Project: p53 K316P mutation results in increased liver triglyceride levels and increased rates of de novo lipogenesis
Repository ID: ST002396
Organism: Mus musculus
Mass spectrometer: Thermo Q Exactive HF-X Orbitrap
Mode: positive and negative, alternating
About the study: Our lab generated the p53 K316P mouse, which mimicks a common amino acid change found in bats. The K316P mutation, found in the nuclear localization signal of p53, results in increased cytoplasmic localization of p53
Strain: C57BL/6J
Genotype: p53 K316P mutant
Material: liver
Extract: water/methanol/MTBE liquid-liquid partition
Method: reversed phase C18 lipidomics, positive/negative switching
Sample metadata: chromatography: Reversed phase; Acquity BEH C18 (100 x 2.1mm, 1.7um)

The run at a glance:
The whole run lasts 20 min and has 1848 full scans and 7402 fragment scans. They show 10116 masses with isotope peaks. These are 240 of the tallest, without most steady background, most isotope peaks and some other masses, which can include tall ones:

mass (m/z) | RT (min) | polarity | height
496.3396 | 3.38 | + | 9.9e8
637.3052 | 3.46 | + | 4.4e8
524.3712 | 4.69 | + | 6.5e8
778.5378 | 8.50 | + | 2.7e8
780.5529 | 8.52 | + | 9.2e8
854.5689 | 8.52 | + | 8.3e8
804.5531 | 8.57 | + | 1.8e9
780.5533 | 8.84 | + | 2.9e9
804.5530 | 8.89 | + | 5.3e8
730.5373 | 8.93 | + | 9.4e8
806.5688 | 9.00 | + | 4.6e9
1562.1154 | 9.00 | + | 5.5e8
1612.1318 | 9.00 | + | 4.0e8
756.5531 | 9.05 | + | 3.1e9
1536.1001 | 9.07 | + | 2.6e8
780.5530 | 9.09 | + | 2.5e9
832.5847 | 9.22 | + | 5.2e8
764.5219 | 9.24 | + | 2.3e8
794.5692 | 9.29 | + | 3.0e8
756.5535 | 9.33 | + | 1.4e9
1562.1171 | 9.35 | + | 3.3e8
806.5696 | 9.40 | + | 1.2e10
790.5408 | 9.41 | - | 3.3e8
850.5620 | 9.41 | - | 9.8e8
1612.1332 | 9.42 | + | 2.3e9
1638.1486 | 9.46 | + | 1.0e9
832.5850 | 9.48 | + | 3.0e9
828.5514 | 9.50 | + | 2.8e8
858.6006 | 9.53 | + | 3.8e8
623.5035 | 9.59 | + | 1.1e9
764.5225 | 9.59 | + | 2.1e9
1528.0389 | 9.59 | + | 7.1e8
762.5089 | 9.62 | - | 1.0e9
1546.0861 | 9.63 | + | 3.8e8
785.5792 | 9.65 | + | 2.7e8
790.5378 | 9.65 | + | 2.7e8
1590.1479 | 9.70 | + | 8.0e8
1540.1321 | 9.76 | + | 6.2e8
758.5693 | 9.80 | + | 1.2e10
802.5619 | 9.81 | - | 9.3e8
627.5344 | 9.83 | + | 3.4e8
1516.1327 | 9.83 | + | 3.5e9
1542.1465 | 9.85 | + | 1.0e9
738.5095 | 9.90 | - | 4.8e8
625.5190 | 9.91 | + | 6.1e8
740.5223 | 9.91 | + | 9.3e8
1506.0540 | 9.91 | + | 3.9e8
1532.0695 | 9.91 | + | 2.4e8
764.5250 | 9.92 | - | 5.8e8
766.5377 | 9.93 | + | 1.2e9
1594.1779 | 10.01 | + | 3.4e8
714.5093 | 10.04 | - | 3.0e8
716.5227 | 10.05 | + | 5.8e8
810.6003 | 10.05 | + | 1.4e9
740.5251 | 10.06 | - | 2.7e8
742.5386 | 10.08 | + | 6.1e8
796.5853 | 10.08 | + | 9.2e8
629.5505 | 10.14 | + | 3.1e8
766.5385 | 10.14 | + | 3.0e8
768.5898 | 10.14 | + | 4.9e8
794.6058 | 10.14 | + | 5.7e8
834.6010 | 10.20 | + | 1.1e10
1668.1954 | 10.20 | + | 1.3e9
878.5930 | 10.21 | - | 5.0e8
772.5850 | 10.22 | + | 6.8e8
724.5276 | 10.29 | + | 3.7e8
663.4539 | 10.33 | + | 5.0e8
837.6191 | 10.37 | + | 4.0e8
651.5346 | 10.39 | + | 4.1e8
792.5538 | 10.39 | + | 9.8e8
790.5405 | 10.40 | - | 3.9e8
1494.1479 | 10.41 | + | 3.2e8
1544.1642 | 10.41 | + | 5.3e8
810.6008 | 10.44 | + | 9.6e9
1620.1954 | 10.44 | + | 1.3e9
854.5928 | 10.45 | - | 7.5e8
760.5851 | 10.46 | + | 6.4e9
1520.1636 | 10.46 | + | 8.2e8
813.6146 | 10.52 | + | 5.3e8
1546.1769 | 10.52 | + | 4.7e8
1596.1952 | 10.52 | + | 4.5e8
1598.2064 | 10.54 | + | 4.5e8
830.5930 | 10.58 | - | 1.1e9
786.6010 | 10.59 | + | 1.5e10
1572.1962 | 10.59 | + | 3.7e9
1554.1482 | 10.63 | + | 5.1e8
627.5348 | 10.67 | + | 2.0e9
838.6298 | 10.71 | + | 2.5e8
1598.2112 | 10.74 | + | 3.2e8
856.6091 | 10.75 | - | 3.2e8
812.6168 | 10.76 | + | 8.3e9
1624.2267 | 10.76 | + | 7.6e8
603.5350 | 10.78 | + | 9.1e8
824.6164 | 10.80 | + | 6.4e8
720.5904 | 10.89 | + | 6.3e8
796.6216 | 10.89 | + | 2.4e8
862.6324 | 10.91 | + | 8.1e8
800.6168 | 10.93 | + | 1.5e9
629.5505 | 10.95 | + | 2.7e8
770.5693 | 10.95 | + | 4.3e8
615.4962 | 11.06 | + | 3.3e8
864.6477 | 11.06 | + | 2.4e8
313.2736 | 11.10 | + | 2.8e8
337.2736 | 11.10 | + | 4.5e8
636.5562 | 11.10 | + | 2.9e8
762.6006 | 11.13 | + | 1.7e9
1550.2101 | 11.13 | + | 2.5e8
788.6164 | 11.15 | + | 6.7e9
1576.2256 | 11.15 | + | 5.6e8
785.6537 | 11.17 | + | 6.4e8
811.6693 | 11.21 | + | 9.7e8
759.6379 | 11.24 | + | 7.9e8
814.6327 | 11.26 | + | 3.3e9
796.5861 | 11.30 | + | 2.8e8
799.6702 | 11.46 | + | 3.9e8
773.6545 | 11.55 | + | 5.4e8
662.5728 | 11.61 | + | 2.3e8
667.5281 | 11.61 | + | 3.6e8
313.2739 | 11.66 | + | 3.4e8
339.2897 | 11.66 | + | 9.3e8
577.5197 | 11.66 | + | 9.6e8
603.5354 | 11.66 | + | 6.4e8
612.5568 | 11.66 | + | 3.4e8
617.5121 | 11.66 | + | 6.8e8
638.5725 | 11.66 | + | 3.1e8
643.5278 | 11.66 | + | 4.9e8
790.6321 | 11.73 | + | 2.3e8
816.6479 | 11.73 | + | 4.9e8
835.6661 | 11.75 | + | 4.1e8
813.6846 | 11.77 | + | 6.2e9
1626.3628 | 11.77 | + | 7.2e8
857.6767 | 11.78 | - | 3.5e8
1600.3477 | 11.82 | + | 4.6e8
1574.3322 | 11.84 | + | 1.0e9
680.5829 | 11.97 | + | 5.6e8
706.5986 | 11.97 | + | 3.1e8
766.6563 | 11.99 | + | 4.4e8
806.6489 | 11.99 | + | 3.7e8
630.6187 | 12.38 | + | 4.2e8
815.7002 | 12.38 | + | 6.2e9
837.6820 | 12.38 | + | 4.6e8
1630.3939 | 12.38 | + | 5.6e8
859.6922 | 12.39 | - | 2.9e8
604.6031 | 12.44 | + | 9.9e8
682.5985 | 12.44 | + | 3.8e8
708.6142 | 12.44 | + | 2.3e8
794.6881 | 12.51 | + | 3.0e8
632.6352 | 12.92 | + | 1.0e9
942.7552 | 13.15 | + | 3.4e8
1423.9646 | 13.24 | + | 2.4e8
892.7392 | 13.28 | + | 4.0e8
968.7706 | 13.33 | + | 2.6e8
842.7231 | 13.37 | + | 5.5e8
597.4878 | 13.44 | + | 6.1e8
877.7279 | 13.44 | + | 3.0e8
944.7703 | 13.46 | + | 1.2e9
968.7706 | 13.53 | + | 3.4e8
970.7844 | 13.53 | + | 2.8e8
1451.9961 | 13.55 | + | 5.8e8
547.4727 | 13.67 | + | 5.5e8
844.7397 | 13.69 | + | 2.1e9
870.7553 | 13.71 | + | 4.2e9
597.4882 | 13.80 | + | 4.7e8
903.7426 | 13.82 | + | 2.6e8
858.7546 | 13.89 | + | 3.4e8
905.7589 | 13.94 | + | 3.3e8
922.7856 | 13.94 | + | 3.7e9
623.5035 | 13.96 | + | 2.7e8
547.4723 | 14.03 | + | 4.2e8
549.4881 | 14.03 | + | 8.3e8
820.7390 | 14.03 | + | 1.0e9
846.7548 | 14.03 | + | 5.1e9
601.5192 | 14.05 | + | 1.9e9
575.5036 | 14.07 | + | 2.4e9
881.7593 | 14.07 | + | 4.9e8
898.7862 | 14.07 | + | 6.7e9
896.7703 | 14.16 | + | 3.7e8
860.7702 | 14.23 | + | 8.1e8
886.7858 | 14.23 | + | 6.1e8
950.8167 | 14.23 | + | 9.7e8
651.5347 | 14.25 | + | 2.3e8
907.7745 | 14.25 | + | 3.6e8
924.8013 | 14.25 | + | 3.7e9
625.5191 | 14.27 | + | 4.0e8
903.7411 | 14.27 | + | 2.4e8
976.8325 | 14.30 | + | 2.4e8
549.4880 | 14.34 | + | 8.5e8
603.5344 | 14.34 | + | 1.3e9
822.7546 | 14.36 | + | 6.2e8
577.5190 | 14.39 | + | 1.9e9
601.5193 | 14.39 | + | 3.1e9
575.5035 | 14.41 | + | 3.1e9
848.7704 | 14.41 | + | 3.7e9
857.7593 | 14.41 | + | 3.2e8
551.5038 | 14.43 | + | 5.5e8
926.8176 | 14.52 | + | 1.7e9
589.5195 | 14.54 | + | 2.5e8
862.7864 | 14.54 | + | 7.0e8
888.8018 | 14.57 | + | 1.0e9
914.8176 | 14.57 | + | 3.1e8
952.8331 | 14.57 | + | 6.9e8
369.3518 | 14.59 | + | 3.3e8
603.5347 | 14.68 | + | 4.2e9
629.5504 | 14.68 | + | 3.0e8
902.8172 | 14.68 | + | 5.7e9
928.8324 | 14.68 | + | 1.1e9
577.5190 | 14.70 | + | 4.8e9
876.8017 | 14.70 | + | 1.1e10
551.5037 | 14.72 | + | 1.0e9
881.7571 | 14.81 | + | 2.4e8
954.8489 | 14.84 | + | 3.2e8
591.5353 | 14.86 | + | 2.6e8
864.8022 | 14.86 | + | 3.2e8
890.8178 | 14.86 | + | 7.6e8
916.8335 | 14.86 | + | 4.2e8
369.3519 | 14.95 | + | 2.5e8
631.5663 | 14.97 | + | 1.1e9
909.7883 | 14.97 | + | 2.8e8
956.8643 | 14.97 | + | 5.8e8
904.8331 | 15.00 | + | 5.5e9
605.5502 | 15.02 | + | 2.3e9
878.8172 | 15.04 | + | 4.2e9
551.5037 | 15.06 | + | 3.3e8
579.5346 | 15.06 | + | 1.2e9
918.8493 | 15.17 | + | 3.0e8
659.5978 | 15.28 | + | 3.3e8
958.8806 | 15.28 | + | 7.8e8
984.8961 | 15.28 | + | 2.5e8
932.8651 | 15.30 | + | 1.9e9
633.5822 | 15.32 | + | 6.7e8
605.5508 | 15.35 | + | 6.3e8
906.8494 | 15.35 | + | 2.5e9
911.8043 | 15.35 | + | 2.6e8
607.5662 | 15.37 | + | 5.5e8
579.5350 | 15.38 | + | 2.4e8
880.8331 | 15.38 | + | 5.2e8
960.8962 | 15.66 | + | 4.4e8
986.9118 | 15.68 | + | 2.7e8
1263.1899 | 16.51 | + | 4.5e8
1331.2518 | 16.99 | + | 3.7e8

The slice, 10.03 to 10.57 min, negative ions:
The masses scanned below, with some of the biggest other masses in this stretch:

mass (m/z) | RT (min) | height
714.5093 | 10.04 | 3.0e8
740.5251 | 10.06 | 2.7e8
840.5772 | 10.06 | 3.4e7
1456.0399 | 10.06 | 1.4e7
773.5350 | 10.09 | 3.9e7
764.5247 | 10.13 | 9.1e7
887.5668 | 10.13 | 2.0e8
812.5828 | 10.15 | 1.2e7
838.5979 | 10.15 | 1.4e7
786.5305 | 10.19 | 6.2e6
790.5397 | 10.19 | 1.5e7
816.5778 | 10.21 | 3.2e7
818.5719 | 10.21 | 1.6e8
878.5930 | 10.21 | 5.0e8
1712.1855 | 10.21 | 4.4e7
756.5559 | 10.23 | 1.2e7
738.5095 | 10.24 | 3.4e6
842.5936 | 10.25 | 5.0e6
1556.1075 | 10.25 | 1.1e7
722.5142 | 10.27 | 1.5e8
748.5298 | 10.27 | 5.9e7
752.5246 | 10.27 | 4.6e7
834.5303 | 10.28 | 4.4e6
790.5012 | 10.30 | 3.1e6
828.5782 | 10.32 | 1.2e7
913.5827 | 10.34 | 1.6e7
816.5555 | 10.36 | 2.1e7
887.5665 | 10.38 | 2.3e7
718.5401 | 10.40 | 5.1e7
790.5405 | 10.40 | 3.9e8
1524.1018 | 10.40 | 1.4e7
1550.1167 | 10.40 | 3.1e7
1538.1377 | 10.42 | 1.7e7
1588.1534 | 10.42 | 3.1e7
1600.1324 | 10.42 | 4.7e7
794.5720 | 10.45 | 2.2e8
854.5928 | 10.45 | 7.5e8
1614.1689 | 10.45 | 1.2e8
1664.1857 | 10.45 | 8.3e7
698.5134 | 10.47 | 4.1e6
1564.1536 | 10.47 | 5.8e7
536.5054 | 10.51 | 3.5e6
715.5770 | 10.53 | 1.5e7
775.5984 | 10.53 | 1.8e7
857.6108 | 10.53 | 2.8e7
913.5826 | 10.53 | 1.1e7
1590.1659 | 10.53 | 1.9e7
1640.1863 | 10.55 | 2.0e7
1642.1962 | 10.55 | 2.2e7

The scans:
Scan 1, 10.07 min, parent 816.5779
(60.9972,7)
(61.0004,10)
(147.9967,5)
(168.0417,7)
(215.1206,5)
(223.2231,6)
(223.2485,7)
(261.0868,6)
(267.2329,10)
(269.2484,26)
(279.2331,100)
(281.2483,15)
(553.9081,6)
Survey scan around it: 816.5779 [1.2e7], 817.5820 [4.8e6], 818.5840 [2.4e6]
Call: Best ion formula, uncertain: C44H83NO10P-.
Peaks:
267.2329 C17H31O2-
279.2331 C18H31O2-

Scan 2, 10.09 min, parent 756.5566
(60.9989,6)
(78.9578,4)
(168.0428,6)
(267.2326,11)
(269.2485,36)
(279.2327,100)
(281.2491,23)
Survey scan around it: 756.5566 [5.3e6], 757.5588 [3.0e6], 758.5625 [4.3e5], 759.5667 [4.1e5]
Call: The ion is C42H79NO8P-.

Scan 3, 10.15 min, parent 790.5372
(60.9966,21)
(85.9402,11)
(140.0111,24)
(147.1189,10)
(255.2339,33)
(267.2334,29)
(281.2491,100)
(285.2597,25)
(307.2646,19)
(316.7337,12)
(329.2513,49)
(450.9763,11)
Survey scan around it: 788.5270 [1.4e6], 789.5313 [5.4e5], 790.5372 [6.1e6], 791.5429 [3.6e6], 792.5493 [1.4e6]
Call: [M+Na-2H]- of PE 38:3, C43H80NO8P. Another ion of the same compound would help confirm this. (p = 0.90).
Peaks:
140.0111 C6H4O4-•
147.1189 C11H15-
255.2339 C16H31O2-
267.2334 C17H31O2-
281.2491 C18H33O2-
285.2597 C21H33-
307.2646 C20H35O2-

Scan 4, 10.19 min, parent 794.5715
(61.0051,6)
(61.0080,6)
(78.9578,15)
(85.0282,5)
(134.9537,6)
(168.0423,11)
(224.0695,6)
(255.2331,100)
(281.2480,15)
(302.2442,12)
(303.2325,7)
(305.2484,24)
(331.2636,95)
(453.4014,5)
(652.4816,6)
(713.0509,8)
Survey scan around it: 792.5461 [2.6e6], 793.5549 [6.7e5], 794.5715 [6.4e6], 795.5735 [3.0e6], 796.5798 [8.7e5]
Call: The ion is C45H81NO8P-. This scan alone may not settle the call.

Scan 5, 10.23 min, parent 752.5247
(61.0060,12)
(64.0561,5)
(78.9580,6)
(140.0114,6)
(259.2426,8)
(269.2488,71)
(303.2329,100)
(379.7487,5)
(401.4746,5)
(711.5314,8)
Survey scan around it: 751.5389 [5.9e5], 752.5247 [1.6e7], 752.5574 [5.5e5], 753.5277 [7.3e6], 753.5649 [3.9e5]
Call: Lipid: PE 17:0_20:4 (C42H76NO8P, [M-H]-).
Peaks:
140.0114 C2H7NO4P-
269.2488 C17H33O2-
303.2329 C20H31O2-

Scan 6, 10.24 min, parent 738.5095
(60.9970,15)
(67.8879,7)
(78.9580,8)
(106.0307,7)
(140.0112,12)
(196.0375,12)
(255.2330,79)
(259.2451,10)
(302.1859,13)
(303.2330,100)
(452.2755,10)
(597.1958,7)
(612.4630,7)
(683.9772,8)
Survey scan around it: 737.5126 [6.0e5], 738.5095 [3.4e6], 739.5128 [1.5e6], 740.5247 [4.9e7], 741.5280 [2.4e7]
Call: Fragments are those of a phosphatidylethanolamine. Mass fits PE 16:0_20:4, C41H74NO8P, as [M-H]-. Double-bond positions are not determined.
Peaks:
106.0307 C6H4NO-
140.0112 C6H4O4-•
196.0375 C9H8O5-•
255.2330 C16H31O2-
259.2451 C19H31-
303.2330 C20H31O2-
612.4630 C31H67NO8P-

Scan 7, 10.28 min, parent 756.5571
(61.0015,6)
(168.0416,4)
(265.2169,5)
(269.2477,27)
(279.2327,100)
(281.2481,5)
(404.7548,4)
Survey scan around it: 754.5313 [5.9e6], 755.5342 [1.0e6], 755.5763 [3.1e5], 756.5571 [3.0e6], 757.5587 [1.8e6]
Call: The ion is C42H79NO8P-. This scan alone may not settle the call.

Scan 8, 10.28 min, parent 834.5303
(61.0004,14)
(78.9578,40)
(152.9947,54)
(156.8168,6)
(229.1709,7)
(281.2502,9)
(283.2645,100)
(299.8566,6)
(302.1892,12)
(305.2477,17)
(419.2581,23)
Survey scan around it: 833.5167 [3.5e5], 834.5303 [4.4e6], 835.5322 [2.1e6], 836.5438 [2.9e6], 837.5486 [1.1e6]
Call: Best ion formula, uncertain: C46H77NO10P-. This spectrum alone may not be enough to confirm it. (p = 0.66).
Peaks:
281.2502 C18H33O2-
283.2645 C18H35O2-
302.1892 C15H29NO3P-
419.2581 C21H40O6P-

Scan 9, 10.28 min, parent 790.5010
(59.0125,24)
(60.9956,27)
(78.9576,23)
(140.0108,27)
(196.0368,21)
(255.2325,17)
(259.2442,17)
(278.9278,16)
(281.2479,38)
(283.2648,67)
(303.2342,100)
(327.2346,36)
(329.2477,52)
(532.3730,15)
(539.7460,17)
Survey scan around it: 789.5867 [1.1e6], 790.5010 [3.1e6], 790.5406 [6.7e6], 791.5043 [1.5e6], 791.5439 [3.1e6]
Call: [M-H+HCOONa]- of PE O-36:5, C41H74NO7P. Another ion of the same compound would help confirm this. (p = 0.93).
Peaks:
196.0368 C3H12NNaO5P-
259.2442 C19H31-
281.2479 C16H34NaO2-
283.2648 C18H35O2-
303.2342 C20H31O2-
327.2346 C22H31O2-
329.2477 C20H34NaO2-

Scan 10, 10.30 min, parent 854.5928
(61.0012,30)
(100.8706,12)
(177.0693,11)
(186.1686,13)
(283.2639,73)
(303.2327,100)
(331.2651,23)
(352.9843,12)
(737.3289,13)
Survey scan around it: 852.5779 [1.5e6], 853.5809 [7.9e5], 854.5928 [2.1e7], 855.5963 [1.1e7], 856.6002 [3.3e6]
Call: The ion is C47H85NO10P-. This scan alone may not settle the call.

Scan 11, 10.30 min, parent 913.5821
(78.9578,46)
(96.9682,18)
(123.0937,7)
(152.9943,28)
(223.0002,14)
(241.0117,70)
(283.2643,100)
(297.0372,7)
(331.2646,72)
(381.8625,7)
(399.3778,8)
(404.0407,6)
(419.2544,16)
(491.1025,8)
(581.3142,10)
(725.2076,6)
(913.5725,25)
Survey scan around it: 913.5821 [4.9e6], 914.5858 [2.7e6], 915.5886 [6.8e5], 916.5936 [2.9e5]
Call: PI 18:0_22:4, C49H87O13P, [M-H]-; phosphatidylinositol by its class-specific fragments.
Peaks:
283.2643 C18H35O2-
331.2646 C22H35O2-
581.3142 C27H50O11P-

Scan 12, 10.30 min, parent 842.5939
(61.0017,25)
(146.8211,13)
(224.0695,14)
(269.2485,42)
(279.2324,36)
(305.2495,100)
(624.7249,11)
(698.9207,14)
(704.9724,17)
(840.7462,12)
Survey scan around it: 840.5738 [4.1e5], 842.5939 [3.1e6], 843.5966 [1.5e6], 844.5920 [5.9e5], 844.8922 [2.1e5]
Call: Best ion formula, uncertain: C46H85NO10P-.
Peaks:
224.0695 C7H15NO5P-
269.2485 C17H33O2-
305.2495 C20H33O2-

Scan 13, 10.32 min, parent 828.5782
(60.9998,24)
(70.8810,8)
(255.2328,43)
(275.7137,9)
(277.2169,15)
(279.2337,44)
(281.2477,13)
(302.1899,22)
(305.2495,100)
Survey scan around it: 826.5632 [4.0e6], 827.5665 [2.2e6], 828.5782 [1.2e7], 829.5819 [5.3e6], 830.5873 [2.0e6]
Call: Likely formula C44H82NO8P ([M+HCOO]-, ion C45H83NO10P-). (p = 0.84).
Peaks:
279.2337 C18H31O2-
302.1899 C15H29NO3P-
305.2495 C20H33O2-

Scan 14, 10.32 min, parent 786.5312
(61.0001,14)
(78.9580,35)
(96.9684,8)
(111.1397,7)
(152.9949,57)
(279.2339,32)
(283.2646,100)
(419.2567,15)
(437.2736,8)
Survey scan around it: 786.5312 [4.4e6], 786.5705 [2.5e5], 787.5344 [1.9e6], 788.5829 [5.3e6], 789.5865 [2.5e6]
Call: The ion is C42H77NO10P-. This scan alone may not settle the call. (p = 0.90).
Peaks:
279.2339 C18H31O2-
283.2646 C18H35O2-
419.2567 C21H40O6P-

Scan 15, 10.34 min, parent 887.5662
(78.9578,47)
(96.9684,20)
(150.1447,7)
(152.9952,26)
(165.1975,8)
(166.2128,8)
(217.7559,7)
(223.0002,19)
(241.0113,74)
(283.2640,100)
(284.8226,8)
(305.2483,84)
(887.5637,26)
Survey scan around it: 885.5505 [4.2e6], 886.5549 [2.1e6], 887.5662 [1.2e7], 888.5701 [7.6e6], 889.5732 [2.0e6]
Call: [M-H]- of PI 18:0_20:3, C47H85O13P (rule-based lipid annotation). Double-bond positions are not determined.

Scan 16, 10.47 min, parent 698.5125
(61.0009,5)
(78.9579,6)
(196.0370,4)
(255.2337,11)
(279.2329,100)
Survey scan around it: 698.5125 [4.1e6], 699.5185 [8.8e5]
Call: Likely formula C39H74NO7P ([M-H]-, ion C39H73NO7P-). (p = 0.99).
Peaks:
255.2337 C16H31O2-
279.2329 C18H31O2-

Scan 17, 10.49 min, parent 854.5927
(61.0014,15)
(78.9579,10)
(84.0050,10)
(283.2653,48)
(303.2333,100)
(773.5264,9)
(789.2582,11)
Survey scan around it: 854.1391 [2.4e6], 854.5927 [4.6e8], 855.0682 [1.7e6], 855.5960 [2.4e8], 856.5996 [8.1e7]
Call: [M+HCOO]- of PC 38:4, C46H84NO8P. (p = 0.92).
Peaks:
283.2653 C18H35O2-
303.2333 C20H31O2-

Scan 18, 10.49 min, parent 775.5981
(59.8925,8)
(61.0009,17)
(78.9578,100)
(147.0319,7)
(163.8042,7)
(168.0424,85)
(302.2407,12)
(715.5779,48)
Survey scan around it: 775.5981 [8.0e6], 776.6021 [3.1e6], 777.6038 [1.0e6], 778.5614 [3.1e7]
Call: SM 36:1;O2, C41H83N2O6P, [M+HCOO]-; sphingomyelin by its class-specific fragments. Sum composition; the individual chains are not resolved.
Peaks:
715.5779 C40H80N2O6P-

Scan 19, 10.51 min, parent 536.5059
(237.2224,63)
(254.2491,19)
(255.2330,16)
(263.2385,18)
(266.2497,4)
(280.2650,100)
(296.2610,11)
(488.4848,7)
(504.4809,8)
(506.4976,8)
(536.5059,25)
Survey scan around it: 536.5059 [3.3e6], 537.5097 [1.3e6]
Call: C34H67NO3, seen as [M-H]-: Cer 34:1;O2.
Peaks:
237.2224 C16H29O-
254.2491 C16H32NO-
255.2330 C16H31O2-
263.2385 C18H31O-
280.2650 C18H34NO-
296.2610 C18H34NO2-
488.4848 C33H62NO-
504.4809 C33H62NO2-
506.4976 C33H64NO2-
536.5059 C34H66NO3- precursor

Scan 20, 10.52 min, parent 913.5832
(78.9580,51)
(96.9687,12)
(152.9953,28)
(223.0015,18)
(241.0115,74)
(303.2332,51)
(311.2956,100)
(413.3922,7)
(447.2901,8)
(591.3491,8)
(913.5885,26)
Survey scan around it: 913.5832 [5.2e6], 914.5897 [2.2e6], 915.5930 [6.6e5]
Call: [M-H]- of PI 20:0_20:4, C49H87O13P (rule-based lipid annotation).
Peaks:
223.0015 C6H8O7P-
303.2332 C20H31O2-
311.2956 C20H39O2-
447.2901 C23H44O6P-
591.3491 C33H52O7P-
913.5885 C49H86O13P- precursor

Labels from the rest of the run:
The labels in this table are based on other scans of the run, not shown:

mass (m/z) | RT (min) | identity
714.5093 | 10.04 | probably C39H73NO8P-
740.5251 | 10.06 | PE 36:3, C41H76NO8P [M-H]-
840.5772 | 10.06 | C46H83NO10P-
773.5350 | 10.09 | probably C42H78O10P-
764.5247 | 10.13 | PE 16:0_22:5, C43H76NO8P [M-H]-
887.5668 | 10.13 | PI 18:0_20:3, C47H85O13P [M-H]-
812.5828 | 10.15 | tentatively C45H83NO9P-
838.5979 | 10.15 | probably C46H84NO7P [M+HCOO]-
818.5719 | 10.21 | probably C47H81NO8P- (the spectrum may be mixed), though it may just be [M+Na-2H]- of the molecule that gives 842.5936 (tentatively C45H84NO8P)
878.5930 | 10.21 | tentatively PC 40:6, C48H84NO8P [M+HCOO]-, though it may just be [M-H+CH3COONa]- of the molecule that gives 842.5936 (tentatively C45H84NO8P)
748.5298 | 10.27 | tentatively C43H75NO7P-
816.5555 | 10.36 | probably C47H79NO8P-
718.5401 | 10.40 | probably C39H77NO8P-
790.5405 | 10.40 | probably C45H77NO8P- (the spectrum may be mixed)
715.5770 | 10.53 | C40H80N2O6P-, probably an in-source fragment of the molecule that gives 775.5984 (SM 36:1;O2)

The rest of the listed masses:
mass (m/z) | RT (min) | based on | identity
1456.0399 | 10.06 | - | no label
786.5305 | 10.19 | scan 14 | probably C42H77NO10P-
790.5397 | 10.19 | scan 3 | likely PE 38:3, C43H80NO8P [M+Na-2H]-
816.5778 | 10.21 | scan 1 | tentatively C44H83NO10P-
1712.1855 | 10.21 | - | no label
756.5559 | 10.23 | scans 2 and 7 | probably C42H79NO8P-
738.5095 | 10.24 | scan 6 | PE 16:0_20:4, C41H74NO8P [M-H]-
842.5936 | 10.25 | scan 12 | tentatively C46H85NO10P-
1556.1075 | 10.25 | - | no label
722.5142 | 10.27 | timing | probably [M-H]- of the molecule that gives 790.5012 (likely PE O-36:5)
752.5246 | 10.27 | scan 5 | PE 17:0_20:4, C42H76NO8P [M-H]-
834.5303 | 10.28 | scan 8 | tentatively C46H77NO10P-
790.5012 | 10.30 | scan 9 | likely PE O-36:5, C41H74NO7P [M-H+HCOONa]-
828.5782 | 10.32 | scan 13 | probably C44H82NO8P [M+HCOO]-
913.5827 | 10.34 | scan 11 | PI 18:0_22:4, C49H87O13P [M-H]-
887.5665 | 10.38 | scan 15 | PI 18:0_20:3, C47H85O13P [M-H]-
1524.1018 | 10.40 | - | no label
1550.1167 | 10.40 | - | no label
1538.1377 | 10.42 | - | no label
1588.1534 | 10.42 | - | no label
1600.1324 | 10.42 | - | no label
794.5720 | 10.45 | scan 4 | probably C45H81NO8P-
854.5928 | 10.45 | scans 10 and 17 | PC 38:4, C46H84NO8P [M+HCOO]-
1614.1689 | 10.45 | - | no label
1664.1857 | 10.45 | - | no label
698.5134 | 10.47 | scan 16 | probably C39H74NO7P [M-H]-
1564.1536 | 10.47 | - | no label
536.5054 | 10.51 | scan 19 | putatively Cer 34:1;O2, C34H67NO3 [M-H]-
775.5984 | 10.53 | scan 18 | SM 36:1;O2, C41H83N2O6P [M+HCOO]-
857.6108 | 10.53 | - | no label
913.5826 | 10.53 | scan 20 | PI 20:0_20:4, C49H87O13P [M-H]-
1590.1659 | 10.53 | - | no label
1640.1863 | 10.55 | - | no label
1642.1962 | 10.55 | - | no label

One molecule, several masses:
- At 10.30 min, 2 masses probably come from one molecule, likely PE O-36:5 (C41H74NO7P): 790.5012 [M-H+HCOONa]- and 722.5142 [M-H]-.
- At 10.53 min, 2 masses probably come from one molecule, SM 36:1;O2 (C41H83N2O6P): 775.5984 [M+HCOO]- and 715.5770 fragment.